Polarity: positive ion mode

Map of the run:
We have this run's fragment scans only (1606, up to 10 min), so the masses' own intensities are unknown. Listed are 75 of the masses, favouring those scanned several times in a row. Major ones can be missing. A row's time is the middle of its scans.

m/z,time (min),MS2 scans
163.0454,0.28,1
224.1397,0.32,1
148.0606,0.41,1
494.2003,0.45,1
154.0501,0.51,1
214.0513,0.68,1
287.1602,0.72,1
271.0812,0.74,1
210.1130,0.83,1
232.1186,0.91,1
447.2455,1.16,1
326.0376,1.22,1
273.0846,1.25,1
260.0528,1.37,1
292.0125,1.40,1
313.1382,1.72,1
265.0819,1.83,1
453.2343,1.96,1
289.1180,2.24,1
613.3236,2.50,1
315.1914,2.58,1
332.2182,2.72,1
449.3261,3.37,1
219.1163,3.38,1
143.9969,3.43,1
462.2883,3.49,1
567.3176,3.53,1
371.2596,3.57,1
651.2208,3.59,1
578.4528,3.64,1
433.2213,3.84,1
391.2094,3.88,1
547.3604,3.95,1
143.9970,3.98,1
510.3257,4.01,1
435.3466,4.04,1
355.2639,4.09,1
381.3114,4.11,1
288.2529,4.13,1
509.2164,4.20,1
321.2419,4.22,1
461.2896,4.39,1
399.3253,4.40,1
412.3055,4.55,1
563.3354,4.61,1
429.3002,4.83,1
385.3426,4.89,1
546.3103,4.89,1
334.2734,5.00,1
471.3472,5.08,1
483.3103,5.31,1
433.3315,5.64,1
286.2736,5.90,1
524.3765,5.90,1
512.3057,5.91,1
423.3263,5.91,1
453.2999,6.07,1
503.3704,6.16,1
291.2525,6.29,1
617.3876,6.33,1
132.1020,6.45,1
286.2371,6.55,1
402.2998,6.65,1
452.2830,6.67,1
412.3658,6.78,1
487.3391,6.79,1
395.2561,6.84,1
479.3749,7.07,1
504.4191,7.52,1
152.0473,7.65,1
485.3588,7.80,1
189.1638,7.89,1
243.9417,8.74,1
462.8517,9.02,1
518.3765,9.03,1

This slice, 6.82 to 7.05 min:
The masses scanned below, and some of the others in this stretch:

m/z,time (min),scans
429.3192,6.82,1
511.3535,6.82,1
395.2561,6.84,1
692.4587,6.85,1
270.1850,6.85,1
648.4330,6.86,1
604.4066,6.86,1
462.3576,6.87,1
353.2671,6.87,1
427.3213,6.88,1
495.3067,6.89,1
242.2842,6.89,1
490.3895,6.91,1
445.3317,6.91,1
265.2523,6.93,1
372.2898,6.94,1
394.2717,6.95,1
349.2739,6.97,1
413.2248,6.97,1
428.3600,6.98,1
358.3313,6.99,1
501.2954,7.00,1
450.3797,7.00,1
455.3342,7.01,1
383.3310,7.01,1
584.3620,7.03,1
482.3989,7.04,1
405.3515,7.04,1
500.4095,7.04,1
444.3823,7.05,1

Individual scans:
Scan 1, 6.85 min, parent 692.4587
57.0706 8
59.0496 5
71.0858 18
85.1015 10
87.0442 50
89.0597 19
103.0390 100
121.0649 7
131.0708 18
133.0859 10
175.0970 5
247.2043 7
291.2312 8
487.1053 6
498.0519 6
Tentatively CCCCCCCCCc1ccc(OCCOCCOCCOCCOCCOCCOCCOCCOCCOCC(=O)O)cc1 or a related isomer (C35H62O12, [M+NH4]+).
Structure candidates for C35H62O12 [M+NH4]+, most likely first: CCCCCCCCCc1ccc(OCCOCCOCCOCCOCCOCCOCCOCCOCCOCC(=O)O)cc1: 0.42 | CCC(C)CCC(CC)c1ccc(OCCOCCOCCOCCOCCOCCOCCOCCOCCOCC(=O)O)cc1: 0.06 | none of these: 0.52

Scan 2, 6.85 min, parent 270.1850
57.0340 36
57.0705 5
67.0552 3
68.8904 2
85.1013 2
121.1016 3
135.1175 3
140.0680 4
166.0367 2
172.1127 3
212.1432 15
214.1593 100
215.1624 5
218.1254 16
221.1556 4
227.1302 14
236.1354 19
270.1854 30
Likely formula C18H23NO ([M+H]+, ion C18H24NO+).

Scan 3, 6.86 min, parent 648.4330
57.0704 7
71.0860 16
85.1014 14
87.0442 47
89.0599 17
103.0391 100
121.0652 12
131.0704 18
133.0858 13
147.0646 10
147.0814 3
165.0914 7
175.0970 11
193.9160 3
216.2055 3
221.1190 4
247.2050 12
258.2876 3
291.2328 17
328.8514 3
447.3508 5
Likely formula C33H58O11 ([M+NH4]+, ion C33H62NO11+). Likely class: Phenol ethers.
Structure candidates for C33H58O11 [M+NH4]+, most likely first: CCCCCCCCCc1ccc(OCCOCCOCCOCCOCCOCCOCCOCCOCC(=O)O)cc1 (in silico): 0.11 | CCC(C)CCC(CC)c1ccc(OCCOCCOCCOCCOCCOCCOCCOCCOCC(=O)O)cc1: 0.05 | none of these: 0.84

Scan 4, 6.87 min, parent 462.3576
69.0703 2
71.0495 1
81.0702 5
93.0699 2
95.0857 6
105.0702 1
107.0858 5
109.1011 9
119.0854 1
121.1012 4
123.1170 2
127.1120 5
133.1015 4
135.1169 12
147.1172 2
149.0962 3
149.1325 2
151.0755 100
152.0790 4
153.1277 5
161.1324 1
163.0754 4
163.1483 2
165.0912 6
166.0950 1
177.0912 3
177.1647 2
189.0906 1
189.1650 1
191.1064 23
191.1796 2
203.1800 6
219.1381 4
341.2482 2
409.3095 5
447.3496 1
Likely formula C28H44O4 ([M+NH4]+, ion C28H48NO4+). Likely class: Prenol lipids.

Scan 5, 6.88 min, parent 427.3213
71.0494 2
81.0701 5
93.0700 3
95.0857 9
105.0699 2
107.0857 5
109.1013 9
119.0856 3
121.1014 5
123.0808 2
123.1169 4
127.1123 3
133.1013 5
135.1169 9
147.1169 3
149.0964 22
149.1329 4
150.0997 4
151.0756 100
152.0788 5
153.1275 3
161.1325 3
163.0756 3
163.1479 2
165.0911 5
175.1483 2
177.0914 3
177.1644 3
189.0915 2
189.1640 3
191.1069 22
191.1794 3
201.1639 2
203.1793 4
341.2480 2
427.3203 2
Appears at about the same time as scan 4, and the two masses fit one molecule, C28H44O4, as [M+NH4]+ there and [M+H-H2O]+ here. The ion is then C28H43O3+.

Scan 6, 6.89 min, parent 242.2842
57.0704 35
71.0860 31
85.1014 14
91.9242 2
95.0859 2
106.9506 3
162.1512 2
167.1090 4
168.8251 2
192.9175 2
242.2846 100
Fragments: 85.1014 C6H13+, 71.0860 C5H11+, 57.0704 C4H9+. Ion formula C16H36N+; adduct and structure open. Likely class: Organonitrogen compounds.

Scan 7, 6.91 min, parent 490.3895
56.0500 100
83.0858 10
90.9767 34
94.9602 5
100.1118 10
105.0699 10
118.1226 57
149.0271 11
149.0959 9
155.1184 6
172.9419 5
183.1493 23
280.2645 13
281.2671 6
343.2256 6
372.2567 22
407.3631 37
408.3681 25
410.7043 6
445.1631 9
Fragments: 280.2645 C18H34NO+, 105.0699 C8H9+, 83.0858 C6H11+. Ion formula C30H52NO4+; adduct and structure open.

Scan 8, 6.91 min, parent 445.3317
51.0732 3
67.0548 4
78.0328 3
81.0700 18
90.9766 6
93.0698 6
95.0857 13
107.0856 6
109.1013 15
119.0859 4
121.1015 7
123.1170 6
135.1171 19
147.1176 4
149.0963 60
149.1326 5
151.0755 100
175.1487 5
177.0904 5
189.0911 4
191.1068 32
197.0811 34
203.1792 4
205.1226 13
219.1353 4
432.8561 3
Appears at about the same time as scan 4, and the two masses fit one molecule, C28H44O4, as [M+NH4]+ there and [M+H]+ here. The ion is then C28H45O4+.

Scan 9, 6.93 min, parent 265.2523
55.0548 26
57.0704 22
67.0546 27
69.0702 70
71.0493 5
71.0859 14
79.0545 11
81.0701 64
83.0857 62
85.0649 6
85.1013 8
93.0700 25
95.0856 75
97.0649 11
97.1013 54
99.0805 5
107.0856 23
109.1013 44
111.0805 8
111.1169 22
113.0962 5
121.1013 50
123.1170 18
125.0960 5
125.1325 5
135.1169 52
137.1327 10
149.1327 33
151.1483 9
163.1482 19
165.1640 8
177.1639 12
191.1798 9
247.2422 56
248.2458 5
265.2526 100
Ion formula C18H33O+; adduct and structure open. Likely class: Fatty Acyls.

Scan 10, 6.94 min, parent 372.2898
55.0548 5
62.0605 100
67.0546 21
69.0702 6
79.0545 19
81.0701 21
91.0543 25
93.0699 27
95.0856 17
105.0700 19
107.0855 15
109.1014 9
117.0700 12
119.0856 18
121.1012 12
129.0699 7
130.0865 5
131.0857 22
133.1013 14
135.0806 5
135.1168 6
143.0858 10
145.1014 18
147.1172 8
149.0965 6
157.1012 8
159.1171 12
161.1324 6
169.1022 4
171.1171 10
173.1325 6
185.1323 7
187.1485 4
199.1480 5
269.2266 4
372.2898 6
Assigned product ions: 131.0857 C10H11+, 93.0699 C7H9+, 91.0543 C7H7+, 62.0605 C2H8NO+. Level 3: NAE 22:6 | C24H37NO2 | [M+H]+. Double-bond position and branching are not determined.

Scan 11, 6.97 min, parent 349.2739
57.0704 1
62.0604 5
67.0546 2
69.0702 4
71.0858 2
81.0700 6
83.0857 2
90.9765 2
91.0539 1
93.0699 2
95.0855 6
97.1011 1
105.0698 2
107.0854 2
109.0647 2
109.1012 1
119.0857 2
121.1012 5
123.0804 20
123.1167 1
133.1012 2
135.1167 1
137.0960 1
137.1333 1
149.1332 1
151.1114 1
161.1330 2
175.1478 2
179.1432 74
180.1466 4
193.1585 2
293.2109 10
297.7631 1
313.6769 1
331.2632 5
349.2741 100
Fragment formulas: 293.2109 C18H29O3+, 179.1432 C12H19O+, 123.0804 C8H11O+. Likely formula C22H36O3 ([M+H]+, ion C22H37O3+).
Structure candidates for C22H36O3 [M+H]+, most likely first: 12,15-Epoxy-13,14-dimethyleicosa-10,12,14-trienoic acid, CCCCCc1oc(C=CCCCCCCCCC(=O)O)c(C)c1C: 0.38 | none of these: 0.62

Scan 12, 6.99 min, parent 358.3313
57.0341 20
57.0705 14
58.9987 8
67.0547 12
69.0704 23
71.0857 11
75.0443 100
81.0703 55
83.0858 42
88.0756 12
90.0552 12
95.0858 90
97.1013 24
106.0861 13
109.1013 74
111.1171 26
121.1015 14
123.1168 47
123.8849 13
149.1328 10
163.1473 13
Assigned product ions: 109.1013 C8H13+, 95.0858 C7H11+, 81.0703 C6H9+, 75.0443 C3H7O2+. Likely formula C21H40O3 ([M+NH4]+, ion C21H44NO3+).

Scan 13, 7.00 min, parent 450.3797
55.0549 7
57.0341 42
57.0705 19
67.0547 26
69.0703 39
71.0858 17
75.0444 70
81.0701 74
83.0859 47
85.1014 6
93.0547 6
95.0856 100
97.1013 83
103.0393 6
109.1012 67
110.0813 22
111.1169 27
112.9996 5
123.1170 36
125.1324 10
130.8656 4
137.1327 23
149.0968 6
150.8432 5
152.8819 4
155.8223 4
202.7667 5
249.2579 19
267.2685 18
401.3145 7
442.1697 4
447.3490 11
Likely formula C24H48O6 ([M+NH4]+, ion C24H52NO6+). Likely class: Fatty Acyls.

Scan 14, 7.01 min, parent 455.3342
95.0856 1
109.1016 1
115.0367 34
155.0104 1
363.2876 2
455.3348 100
Elutes with scan 13, and the two masses fit one molecule, C24H48O6, as [M+NH4]+ there and [M+Na]+ here. So this ion is probably C24H48NaO6+.

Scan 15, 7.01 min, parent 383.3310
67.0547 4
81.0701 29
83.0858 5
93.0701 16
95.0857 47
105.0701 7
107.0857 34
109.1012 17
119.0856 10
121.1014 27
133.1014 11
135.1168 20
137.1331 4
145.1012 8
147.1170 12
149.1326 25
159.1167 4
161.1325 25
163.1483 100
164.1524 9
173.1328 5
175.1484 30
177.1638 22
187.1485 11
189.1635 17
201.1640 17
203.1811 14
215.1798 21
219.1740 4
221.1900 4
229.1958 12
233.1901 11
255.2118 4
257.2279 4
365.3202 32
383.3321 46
Assigned product ions: 365.3202 C27H41+, 163.1483 C12H19+, 107.0857 C8H11+, 95.0857 C7H11+. Ion formula C27H43O+; adduct and structure open. Likely class: Steroids and steroid derivatives.

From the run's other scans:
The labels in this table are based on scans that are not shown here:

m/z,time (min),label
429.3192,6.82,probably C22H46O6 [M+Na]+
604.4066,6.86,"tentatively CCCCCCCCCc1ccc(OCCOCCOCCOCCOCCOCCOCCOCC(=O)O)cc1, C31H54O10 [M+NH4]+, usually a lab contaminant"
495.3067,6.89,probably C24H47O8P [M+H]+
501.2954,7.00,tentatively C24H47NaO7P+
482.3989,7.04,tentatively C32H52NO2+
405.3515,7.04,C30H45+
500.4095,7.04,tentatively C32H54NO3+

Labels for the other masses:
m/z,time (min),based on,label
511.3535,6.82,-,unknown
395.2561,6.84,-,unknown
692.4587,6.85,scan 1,"tentatively CCCCCCCCCc1ccc(OCCOCCOCCOCCOCCOCCOCCOCCOCCOCC(=O)O)cc1 or an isomer, C35H62O12 [M+NH4]+, usually a lab contaminant"
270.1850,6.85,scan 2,probably C18H23NO [M+H]+
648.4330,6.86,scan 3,probably C33H58O11 [M+NH4]+
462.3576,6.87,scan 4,probably C28H44O4 [M+NH4]+
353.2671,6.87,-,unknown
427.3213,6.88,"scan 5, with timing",probably [M+H-H2O]+ of the molecule that gives 462.3576 (C28H44O4)
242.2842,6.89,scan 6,C16H36N+
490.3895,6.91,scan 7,C30H52NO4+
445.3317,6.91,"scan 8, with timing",probably [M+H]+ of the molecule that gives 462.3576 (C28H44O4)
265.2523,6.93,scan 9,C18H33O+
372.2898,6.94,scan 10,"NAE 22:6, C24H37NO2 [M+H]+"
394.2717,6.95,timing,probably [M+Na]+ of the molecule that gives 372.2898 (NAE 22:6)
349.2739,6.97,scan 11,probably C22H36O3 [M+H]+
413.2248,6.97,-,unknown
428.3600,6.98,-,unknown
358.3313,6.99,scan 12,probably C21H40O3 [M+NH4]+
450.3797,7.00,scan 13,probably C24H48O6 [M+NH4]+
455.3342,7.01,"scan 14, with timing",probably [M+Na]+ of the molecule that gives 450.3797 (C24H48O6)
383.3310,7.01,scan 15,C27H43O+
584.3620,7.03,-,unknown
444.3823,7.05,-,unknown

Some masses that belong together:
- At 6.87 min, 3 masses probably come from one molecule, C28H44O4: 462.3576 [M+NH4]+, 445.3317 [M+H]+ and 427.3213 [M+H-H2O]+.
- At 6.94 min, 2 masses probably come from one molecule, NAE 22:6 (C24H37NO2): 372.2898 [M+H]+ and 394.2717 [M+Na]+.
- At 7.00 min, 2 masses probably come from one molecule, C24H48O6: 450.3797 [M+NH4]+ and 455.3342 [M+Na]+.